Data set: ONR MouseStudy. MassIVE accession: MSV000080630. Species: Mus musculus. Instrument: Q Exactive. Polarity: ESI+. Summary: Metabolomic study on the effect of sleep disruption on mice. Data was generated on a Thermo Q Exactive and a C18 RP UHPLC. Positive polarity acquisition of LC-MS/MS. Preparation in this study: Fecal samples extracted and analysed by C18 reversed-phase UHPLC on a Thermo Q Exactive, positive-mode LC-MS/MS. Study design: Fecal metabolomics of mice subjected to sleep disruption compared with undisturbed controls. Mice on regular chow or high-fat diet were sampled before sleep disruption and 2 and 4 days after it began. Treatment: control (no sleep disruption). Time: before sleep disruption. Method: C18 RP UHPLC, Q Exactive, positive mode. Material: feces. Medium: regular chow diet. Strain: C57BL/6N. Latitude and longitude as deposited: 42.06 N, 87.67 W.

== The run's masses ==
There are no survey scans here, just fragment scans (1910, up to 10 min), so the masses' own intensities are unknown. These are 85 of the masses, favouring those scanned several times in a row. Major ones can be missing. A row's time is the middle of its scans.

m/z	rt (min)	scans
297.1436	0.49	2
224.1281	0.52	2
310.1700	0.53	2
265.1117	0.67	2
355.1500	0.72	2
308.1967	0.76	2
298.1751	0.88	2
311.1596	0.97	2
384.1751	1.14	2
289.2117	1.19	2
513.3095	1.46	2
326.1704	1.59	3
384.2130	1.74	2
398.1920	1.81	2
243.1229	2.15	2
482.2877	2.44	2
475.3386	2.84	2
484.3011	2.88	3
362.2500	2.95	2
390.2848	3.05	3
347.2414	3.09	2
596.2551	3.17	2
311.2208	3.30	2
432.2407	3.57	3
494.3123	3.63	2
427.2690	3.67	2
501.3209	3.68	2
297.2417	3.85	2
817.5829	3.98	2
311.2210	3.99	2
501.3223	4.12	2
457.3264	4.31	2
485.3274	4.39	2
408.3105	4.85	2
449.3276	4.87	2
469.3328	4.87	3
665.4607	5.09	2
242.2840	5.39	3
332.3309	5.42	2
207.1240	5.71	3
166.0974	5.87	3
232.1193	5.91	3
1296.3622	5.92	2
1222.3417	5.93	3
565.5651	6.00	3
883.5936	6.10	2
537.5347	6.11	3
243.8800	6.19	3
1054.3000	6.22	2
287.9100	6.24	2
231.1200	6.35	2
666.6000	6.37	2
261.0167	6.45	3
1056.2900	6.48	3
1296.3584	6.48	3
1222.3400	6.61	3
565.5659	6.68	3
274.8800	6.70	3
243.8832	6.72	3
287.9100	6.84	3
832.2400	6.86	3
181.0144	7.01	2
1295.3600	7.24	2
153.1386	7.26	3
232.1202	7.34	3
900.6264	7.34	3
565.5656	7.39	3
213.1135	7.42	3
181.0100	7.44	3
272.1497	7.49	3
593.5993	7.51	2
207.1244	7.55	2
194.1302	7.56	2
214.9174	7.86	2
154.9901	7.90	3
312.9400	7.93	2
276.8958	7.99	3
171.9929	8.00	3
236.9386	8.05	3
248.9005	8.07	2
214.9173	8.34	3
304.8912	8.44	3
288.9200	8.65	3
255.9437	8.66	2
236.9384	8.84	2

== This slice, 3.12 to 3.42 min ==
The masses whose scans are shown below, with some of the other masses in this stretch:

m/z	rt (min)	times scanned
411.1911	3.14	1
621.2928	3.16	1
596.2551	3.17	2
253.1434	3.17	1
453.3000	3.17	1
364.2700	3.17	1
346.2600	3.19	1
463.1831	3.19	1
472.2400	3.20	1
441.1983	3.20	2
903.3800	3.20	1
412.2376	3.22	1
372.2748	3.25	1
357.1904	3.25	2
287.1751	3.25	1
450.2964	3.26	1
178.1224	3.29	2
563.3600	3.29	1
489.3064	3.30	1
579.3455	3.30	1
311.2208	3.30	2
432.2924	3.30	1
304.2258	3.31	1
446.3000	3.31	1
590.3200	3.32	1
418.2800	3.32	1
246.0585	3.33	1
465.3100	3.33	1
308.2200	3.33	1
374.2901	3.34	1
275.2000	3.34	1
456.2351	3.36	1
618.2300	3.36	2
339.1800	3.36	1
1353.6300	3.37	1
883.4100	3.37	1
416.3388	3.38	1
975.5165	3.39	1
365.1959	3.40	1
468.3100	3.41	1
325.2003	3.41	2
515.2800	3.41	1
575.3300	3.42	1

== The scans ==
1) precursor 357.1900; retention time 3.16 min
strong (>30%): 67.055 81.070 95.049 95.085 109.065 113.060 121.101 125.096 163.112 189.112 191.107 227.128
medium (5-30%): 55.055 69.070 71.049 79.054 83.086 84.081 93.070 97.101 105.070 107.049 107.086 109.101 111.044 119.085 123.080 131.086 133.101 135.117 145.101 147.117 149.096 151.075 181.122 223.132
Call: Low-mass fragments fit 147.117 C11H15+, 145.101 C11H13+, 135.117 C10H15+, 133.101 C10H13+, 131.086 C10H11+, 119.085 C9H11+, 109.101 C8H13+, 107.086 C8H11+, 105.070 C8H9+, 97.101 C7H13+, 95.085 C7H11+, 93.070 C7H9+, 84.081 C5H10N+, 83.086 C6H11+, 81.070 C6H9+, 79.054 C6H7+, 69.070 C5H9+, 67.055 C5H7+, 55.055 C4H7+. Commonly read as 84.081 (lysine or pipecolate immonium), though other structures fit. No formula scored well. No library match.

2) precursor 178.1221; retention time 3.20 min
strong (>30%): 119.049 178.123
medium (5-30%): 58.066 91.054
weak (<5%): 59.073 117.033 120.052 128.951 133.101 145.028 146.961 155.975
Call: Ion formula C11H16NO+; adduct and structure open. Confidence 1.00. Likely class: Benzene and substituted derivatives.
Possible structures for C11H16NO [M]+ (probability):
- 0.34 (3-formylphenyl)methyl-trimethylazanium, C[N+](C)(C)Cc1cccc(C=O)c1
- 0.27 (2-formylphenyl)methyl-trimethylazanium, C[N+](C)(C)Cc1ccccc1C=O
- 0.16 trimethyl(phenacyl)azanium, C[N+](C)(C)CC(=O)c1ccccc1
- 0.04 (4-formylphenyl)methyl-trimethylazanium, C[N+](C)(C)Cc1ccc(C=O)cc1
- 0.19 none of these
Annotated peaks:
- m/z 178.123 C11H16NO+ (precursor)
- m/z 119.049 C8H7O+
- m/z 91.054 C7H7+
- m/z 58.066 C3H8N+

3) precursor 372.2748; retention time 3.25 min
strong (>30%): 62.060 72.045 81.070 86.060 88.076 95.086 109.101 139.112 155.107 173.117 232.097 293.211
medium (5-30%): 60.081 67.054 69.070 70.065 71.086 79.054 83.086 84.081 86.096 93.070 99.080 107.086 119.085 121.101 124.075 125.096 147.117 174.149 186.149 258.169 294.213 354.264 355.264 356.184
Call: Best ion formula, uncertain: C20H38NO5+. Confidence 0.69.
Annotated peaks:
- m/z 354.264 C20H36NO4+
- m/z 293.211 C18H29O3+
- m/z 258.169 C13H24NO4+
- m/z 186.149 C10H20NO2+
- m/z 174.149 C9H20NO2+
- m/z 173.117 C9H17O3+
- m/z 155.107 C9H15O2+
- m/z 147.117 C11H15+
- m/z 139.112 C9H15O+
- m/z 125.096 C8H13O+
- m/z 124.075 C7H10NO+
- m/z 119.085 C9H11+
- m/z 109.101 C8H13+
- m/z 107.086 C8H11+
- m/z 99.080 C6H11O+
- m/z 95.086 C7H11+
- m/z 93.070 C7H9+
- m/z 88.076 C4H10NO+
- m/z 86.096 C5H12N+
- m/z 86.060 C4H8NO+
- m/z 84.081 C5H10N+
- m/z 83.086 C6H11+
- m/z 81.070 C6H9+
- m/z 79.054 C6H7+
- m/z 72.045 C3H6NO+
- m/z 71.086 C5H11+
- m/z 70.065 C4H8N+
- m/z 69.070 C5H9+
- m/z 67.054 C5H7+
- m/z 62.060 C2H8NO+
- m/z 60.081 C3H10N+

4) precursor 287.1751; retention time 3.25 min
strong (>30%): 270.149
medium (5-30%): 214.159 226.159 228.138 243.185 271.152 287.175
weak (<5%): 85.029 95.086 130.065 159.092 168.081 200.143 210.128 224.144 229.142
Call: Ion C17H23N2O2+, likely [M+H]+ of C17H22N2O2; structure open. Confidence 0.96.
Annotated peaks:
- m/z 287.175 C17H23N2O2+ (precursor)
- m/z 270.149 C17H20NO2+
- m/z 243.185 C16H23N2+
- m/z 228.138 C15H18NO+
- m/z 226.159 C16H20N+
- m/z 214.159 C15H20N+
- m/z 200.143 C14H18N+
- m/z 168.081 C12H10N+

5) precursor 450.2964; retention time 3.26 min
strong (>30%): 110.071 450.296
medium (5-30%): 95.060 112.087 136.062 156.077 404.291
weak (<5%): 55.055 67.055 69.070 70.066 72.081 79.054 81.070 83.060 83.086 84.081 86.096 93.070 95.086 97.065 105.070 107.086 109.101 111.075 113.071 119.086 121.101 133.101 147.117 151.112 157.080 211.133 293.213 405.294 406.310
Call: Ion C24H40N3O5+, likely [M+H]+ of C24H39N3O5; structure open. Confidence 0.75. Likely class: Carboxylic acids and derivatives.
Annotated peaks:
- m/z 450.296 C24H40N3O5+ (precursor)
- m/z 404.291 C23H38N3O3+
- m/z 156.077 C6H10N3O2+
- m/z 136.062 C4H10NO4+
- m/z 112.087 C5H10N3+
- m/z 110.071 C5H8N3+
- m/z 107.086 C8H11+
- m/z 95.086 C7H11+
- m/z 95.060 C5H7N2+
- m/z 93.070 C7H9+
- m/z 86.096 C5H12N+
- m/z 84.081 C5H10N+
- m/z 83.060 C4H7N2+
- m/z 81.070 C6H9+
- m/z 67.055 C5H7+

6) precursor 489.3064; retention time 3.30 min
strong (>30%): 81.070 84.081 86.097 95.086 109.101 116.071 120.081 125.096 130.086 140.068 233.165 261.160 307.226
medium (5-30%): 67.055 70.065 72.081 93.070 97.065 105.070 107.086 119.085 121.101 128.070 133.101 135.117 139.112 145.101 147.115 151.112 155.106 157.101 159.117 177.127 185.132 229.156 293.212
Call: Ion C26H41N4O5+, likely [M+H]+ of C26H40N4O5; structure open. Confidence 0.88. Likely class: Polypeptides. This scan alone may not settle the call.
Possible structures for C26H40N4O5 [M+H]+ (probability):
- 0.07 CCC(C)C(N)C(=O)NC(Cc1ccccc1)C(=O)NC(C(=O)N1CCCC1C(=O)O)C(C)CC (in silico)
- 0.03 CCC(C)C(N)C(=O)NC(Cc1ccccc1)C(=O)NC(CC(C)C)C(=O)N1CCCC1C(=O)O (in silico)
- 0.90 none of these
Annotated peaks:
- m/z 307.226 C19H31O3+
- m/z 293.212 C18H29O3+
- m/z 261.160 C15H21N2O2+
- m/z 233.165 C14H21N2O+
- m/z 229.156 C11H21N2O3+
- m/z 185.132 C14H17+
- m/z 177.127 C12H17O+
- m/z 159.117 C12H15+
- m/z 157.101 C12H13+
- m/z 155.106 C9H15O2+
- m/z 151.112 C10H15O+
- m/z 145.101 C11H13+
- m/z 139.112 C9H15O+
- m/z 135.117 C10H15+
- m/z 133.101 C10H13+
- m/z 130.086 C6H12NO2+
- m/z 128.070 C6H10NO2+
- m/z 125.096 C8H13O+
- m/z 120.081 C8H10N+
- m/z 119.085 C9H11+
- m/z 116.071 C5H10NO2+
- m/z 109.101 C8H13+
- m/z 107.086 C8H11+
- m/z 105.070 C8H9+
- m/z 97.065 C6H9O+
- m/z 95.086 C7H11+
- m/z 93.070 C7H9+
- m/z 86.097 C5H12N+
- m/z 84.081 C5H10N+
- m/z 81.070 C6H9+
- m/z 72.081 C4H10N+
- m/z 70.065 C4H8N+
- m/z 67.055 C5H7+

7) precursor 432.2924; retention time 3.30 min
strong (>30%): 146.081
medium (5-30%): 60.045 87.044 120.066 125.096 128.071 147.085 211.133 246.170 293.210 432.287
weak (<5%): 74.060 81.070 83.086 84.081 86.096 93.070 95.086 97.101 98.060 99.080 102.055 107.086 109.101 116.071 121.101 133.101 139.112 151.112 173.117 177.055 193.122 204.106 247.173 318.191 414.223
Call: Tentative formulas, best first: C22H42NO7+ 0.58; C20H43NNaO7+ 0.12. Top candidate: [M+H]+ of C22H41NO7. Under C22H42NO7+: assigned ions: 246.170 C12H24NO4+, 211.133 C12H19O3+, 146.081 C6H12NO3+, 128.071 C6H10NO2+, 125.096 C8H13O+, 120.066 C4H10NO3+, 102.055 C4H8NO2+, 87.044 C4H7O2+, 81.070 C6H9+, 74.060 C3H8NO+, 60.045 C2H6NO+. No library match.

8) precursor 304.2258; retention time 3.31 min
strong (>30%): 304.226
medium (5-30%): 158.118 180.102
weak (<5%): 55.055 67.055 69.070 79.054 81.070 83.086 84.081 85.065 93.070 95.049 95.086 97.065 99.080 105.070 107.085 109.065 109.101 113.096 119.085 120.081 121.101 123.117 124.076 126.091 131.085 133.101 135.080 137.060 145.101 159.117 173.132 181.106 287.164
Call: Best ion formula, uncertain: C19H30NO2+. Confidence 0.79.
Annotated peaks:
- m/z 304.226 C19H30NO2+ (precursor)
- m/z 180.102 C10H14NO2+
- m/z 173.132 C13H17+
- m/z 159.117 C12H15+
- m/z 158.118 C8H16NO2+
- m/z 145.101 C11H13+
- m/z 135.080 C9H11O+
- m/z 133.101 C10H13+
- m/z 131.085 C10H11+
- m/z 124.076 C7H10NO+
- m/z 123.117 C9H15+
- m/z 120.081 C8H10N+
- m/z 119.085 C9H11+
- m/z 113.096 C7H13O+
- m/z 109.101 C8H13+
- m/z 109.065 C7H9O+
- m/z 107.085 C8H11+
- m/z 105.070 C8H9+
- m/z 99.080 C6H11O+
- m/z 95.086 C7H11+
- m/z 95.049 C6H7O+
- m/z 93.070 C7H9+
- m/z 84.081 C5H10N+
- m/z 83.086 C6H11+
- m/z 81.070 C6H9+
- m/z 79.054 C6H7+
- m/z 69.070 C5H9+
- m/z 67.055 C5H7+
- m/z 55.055 C4H7+

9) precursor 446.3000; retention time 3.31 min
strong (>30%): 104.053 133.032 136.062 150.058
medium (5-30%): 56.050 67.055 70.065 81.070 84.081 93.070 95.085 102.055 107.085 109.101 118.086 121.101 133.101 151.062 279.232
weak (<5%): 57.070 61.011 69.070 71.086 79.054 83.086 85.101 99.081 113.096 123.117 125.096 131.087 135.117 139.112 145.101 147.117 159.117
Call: Low-mass fragments fit 133.101 C10H13+, 118.086 C5H12NO2+, 109.101 C8H13+, 107.085 C8H11+, 102.055 C4H8NO2+, 95.085 C7H11+, 93.070 C7H9+, 84.081 C5H10N+, 81.070 C6H9+, 70.065 C4H8N+, 67.055 C5H7+, 56.050 C3H6N+. No formula scored well. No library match.

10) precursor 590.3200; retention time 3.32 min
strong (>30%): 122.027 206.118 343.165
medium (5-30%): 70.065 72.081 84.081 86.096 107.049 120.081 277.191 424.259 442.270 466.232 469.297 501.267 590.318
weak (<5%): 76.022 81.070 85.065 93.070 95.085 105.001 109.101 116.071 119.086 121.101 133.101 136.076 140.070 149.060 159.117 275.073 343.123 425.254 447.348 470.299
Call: Low-mass fragments fit 120.081 C8H10N+, 86.096 C5H12N+, 84.081 C5H10N+, 72.081 C4H10N+, 70.065 C4H8N+. Commonly read as 86.096 (leucine or isoleucine immonium), though other structures fit. Tentative formulas, best first: C30H50NNaO7P+ 0.28. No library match.

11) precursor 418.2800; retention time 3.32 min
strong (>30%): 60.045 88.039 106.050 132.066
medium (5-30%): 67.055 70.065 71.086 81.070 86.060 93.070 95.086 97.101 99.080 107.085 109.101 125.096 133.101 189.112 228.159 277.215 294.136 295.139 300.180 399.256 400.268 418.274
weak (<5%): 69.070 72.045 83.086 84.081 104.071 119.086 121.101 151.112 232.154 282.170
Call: Ion C21H40NO7+, likely [M+H]+ of C21H39NO7; structure open. Confidence 0.96.
Annotated peaks:
- m/z 400.268 C21H38NO6+
- m/z 300.180 C15H26NO5+
- m/z 277.215 C18H29O2+
- m/z 232.154 C11H22NO4+
- m/z 228.159 C12H22NO3+
- m/z 189.112 C9H17O4+
- m/z 151.112 C10H15O+
- m/z 133.101 C10H13+
- m/z 132.066 C5H10NO3+
- m/z 125.096 C8H13O+
- m/z 119.086 C9H11+
- m/z 109.101 C8H13+
- m/z 107.085 C8H11+
- m/z 106.050 C3H8NO3+
- m/z 104.071 C4H10NO2+
- m/z 99.080 C6H11O+
- m/z 97.101 C7H13+
- m/z 95.086 C7H11+
- m/z 93.070 C7H9+
- m/z 88.039 C3H6NO2+
- m/z 86.060 C4H8NO+
- m/z 84.081 C5H10N+
- m/z 83.086 C6H11+
- m/z 81.070 C6H9+
- m/z 72.045 C3H6NO+
- m/z 71.086 C5H11+
- m/z 70.065 C4H8N+
- m/z 69.070 C5H9+
- m/z 67.055 C5H7+
- m/z 60.045 C2H6NO+

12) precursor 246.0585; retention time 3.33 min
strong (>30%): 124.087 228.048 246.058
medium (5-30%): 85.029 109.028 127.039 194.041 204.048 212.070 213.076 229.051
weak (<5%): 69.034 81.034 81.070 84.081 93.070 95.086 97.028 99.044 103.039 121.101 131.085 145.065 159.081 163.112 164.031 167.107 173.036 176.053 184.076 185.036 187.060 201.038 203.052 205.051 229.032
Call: Ion C13H12NO2S+, likely [M+H]+ of C13H11NO2S; structure open. Confidence 0.93.
Annotated peaks:
- m/z 246.058 C13H12NO2S+ (precursor)
- m/z 228.048 C13H10NOS+
- m/z 212.070 C13H10NO2+
- m/z 204.048 C11H10NOS+
- m/z 203.052 C12H11OS+
- m/z 176.053 C10H10NS+
- m/z 159.081 C11H11O+
- m/z 131.085 C10H11+
- m/z 109.028 C6H5O2+
- m/z 97.028 C5H5O2+
- m/z 93.070 C7H9+
- m/z 85.029 C4H5O2+
- m/z 81.034 C5H5O+
- m/z 69.034 C4H5O+

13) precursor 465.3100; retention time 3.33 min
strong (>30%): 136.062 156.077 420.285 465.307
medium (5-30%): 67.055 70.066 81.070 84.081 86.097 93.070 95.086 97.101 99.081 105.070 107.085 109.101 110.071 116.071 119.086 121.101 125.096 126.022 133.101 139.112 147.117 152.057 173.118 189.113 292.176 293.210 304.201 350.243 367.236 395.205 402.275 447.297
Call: Neutral losses: H2O to 447.297. Low-mass fragments fit 147.117 C11H15+, 133.101 C10H13+, 119.086 C9H11+, 116.071 C5H10NO2+, 109.101 C8H13+, 107.085 C8H11+, 105.070 C8H9+, 97.101 C7H13+, 95.086 C7H11+, 93.070 C7H9+, 86.097 C5H12N+, 84.081 C5H10N+, 81.070 C6H9+, 70.066 C4H8N+, 67.055 C5H7+. No formula scored well. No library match.

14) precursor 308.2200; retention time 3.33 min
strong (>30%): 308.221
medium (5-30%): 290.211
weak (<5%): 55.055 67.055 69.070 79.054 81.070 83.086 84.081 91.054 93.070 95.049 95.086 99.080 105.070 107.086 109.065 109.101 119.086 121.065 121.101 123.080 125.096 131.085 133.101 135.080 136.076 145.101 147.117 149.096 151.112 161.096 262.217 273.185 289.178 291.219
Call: Ion formula C18H30NO3+; adduct and structure open. Confidence 0.99.
Annotated peaks:
- m/z 308.221 C18H30NO3+ (precursor)
- m/z 290.211 C18H28NO2+
- m/z 273.185 C18H25O2+
- m/z 262.217 C17H28NO+
- m/z 133.101 C10H13+
- m/z 123.080 C8H11O+
- m/z 109.101 C8H13+
- m/z 107.086 C8H11+
- m/z 99.080 C6H11O+
- m/z 95.086 C7H11+
- m/z 93.070 C7H9+
- m/z 81.070 C6H9+

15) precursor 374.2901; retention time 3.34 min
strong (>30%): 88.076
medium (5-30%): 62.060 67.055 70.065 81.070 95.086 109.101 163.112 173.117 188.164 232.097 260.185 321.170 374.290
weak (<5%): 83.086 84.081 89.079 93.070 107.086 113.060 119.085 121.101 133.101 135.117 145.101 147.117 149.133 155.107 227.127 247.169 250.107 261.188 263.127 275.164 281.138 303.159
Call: Best ion formula, uncertain: C20H40NO5+. This scan alone may not settle the call. Confidence 0.74.
Annotated peaks:
- m/z 374.290 C20H40NO5+ (precursor)
- m/z 260.185 C13H26NO4+
- m/z 188.164 C10H22NO2+
- m/z 173.117 C9H17O3+
- m/z 163.112 C11H15O+
- m/z 135.117 C10H15+
- m/z 109.101 C8H13+
- m/z 107.086 C8H11+
- m/z 95.086 C7H11+
- m/z 93.070 C7H9+
- m/z 88.076 C4H10NO+
- m/z 81.070 C6H9+
- m/z 70.065 C4H8N+
- m/z 67.055 C5H7+
- m/z 62.060 C2H8NO+

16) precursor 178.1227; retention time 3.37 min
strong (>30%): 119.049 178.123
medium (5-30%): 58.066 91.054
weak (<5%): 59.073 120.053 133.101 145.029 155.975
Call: Ion formula C11H16NO+; adduct and structure open. Confidence 1.00. Likely class: Benzene and substituted derivatives.
Possible structures for C11H16NO [M]+ (probability):
- 0.34 (3-formylphenyl)methyl-trimethylazanium, C[N+](C)(C)Cc1cccc(C=O)c1
- 0.27 (2-formylphenyl)methyl-trimethylazanium, C[N+](C)(C)Cc1ccccc1C=O
- 0.16 trimethyl(phenacyl)azanium, C[N+](C)(C)CC(=O)c1ccccc1
- 0.04 (4-formylphenyl)methyl-trimethylazanium, C[N+](C)(C)Cc1ccc(C=O)cc1
- 0.19 none of these
Annotated peaks:
- m/z 178.123 C11H16NO+ (precursor)
- m/z 119.049 C8H7O+
- m/z 91.054 C7H7+
- m/z 58.066 C3H8N+

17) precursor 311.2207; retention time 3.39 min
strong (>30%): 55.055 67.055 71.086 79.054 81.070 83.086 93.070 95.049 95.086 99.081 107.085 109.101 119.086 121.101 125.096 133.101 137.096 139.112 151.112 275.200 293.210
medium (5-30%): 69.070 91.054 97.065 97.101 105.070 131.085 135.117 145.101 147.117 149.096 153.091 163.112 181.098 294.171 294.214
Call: The ion is best explained as C18H31O4+.
Annotated peaks:
- m/z 293.210 C18H29O3+
- m/z 275.200 C18H27O2+
- m/z 163.112 C11H15O+
- m/z 153.091 C9H13O2+
- m/z 151.112 C10H15O+
- m/z 149.096 C10H13O+
- m/z 147.117 C11H15+
- m/z 145.101 C11H13+
- m/z 139.112 C9H15O+
- m/z 137.096 C9H13O+
- m/z 135.117 C10H15+
- m/z 133.101 C10H13+
- m/z 131.085 C10H11+
- m/z 125.096 C8H13O+
- m/z 119.086 C9H11+
- m/z 109.101 C8H13+
- m/z 107.085 C8H11+
- m/z 105.070 C8H9+
- m/z 99.081 C6H11O+
- m/z 97.101 C7H13+
- m/z 97.065 C6H9O+
- m/z 95.086 C7H11+
- m/z 95.049 C6H7O+
- m/z 93.070 C7H9+
- m/z 91.054 C7H7+
- m/z 83.086 C6H11+
- m/z 81.070 C6H9+
- m/z 79.054 C6H7+
- m/z 71.086 C5H11+
- m/z 69.070 C5H9+
- m/z 67.055 C5H7+
- m/z 55.055 C4H7+

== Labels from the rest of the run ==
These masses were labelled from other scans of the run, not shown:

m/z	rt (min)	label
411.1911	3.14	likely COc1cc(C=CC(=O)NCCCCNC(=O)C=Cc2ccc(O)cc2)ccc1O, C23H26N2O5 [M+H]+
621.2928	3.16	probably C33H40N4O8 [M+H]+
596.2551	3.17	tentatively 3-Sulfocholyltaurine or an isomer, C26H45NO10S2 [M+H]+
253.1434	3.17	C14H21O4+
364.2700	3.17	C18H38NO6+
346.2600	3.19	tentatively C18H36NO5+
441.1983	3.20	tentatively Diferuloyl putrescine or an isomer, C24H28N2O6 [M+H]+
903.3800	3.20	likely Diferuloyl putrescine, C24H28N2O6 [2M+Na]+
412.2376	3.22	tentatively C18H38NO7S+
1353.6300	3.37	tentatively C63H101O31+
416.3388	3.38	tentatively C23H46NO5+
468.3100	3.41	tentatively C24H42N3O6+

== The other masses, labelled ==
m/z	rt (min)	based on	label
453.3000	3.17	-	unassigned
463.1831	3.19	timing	probably [M+Na]+ of the molecule that gives 903.3800 (likely Diferuloyl putrescine)
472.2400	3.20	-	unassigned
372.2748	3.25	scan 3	tentatively C20H38NO5+
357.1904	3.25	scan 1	unassigned
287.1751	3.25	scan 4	probably C17H22N2O2 [M+H]+
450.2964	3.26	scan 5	probably C24H39N3O5 [M+H]+
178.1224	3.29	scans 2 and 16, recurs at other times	C11H16NO+ (perhaps background, or a peak's tail)
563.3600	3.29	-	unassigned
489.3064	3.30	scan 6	probably C26H40N4O5 [M+H]+
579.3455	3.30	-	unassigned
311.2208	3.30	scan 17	C18H31O4+
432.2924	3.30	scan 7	unassigned
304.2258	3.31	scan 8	tentatively C19H30NO2+
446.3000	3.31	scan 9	unassigned
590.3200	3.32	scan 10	unassigned
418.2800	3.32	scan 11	probably C21H39NO7 [M+H]+
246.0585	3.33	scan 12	probably C13H11NO2S [M+H]+
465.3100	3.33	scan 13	unassigned
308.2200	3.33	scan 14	C18H30NO3+
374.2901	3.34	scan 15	tentatively C20H40NO5+
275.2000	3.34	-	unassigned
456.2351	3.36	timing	probably [M+K]+ of the molecule that gives 418.2800 (C21H39NO7)
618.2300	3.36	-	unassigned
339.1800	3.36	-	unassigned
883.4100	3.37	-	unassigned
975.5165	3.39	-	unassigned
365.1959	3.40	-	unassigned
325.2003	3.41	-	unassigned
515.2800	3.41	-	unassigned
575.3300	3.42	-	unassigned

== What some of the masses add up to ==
- At 3.20 min, 2 masses probably come from one molecule, likely Diferuloyl putrescine (C24H28N2O6): 903.3800 [2M+Na]+ and 463.1831 [M+Na]+.
- At 3.32 min, 2 masses probably come from one molecule, C21H39NO7: 418.2800 [M+H]+ and 456.2351 [M+K]+.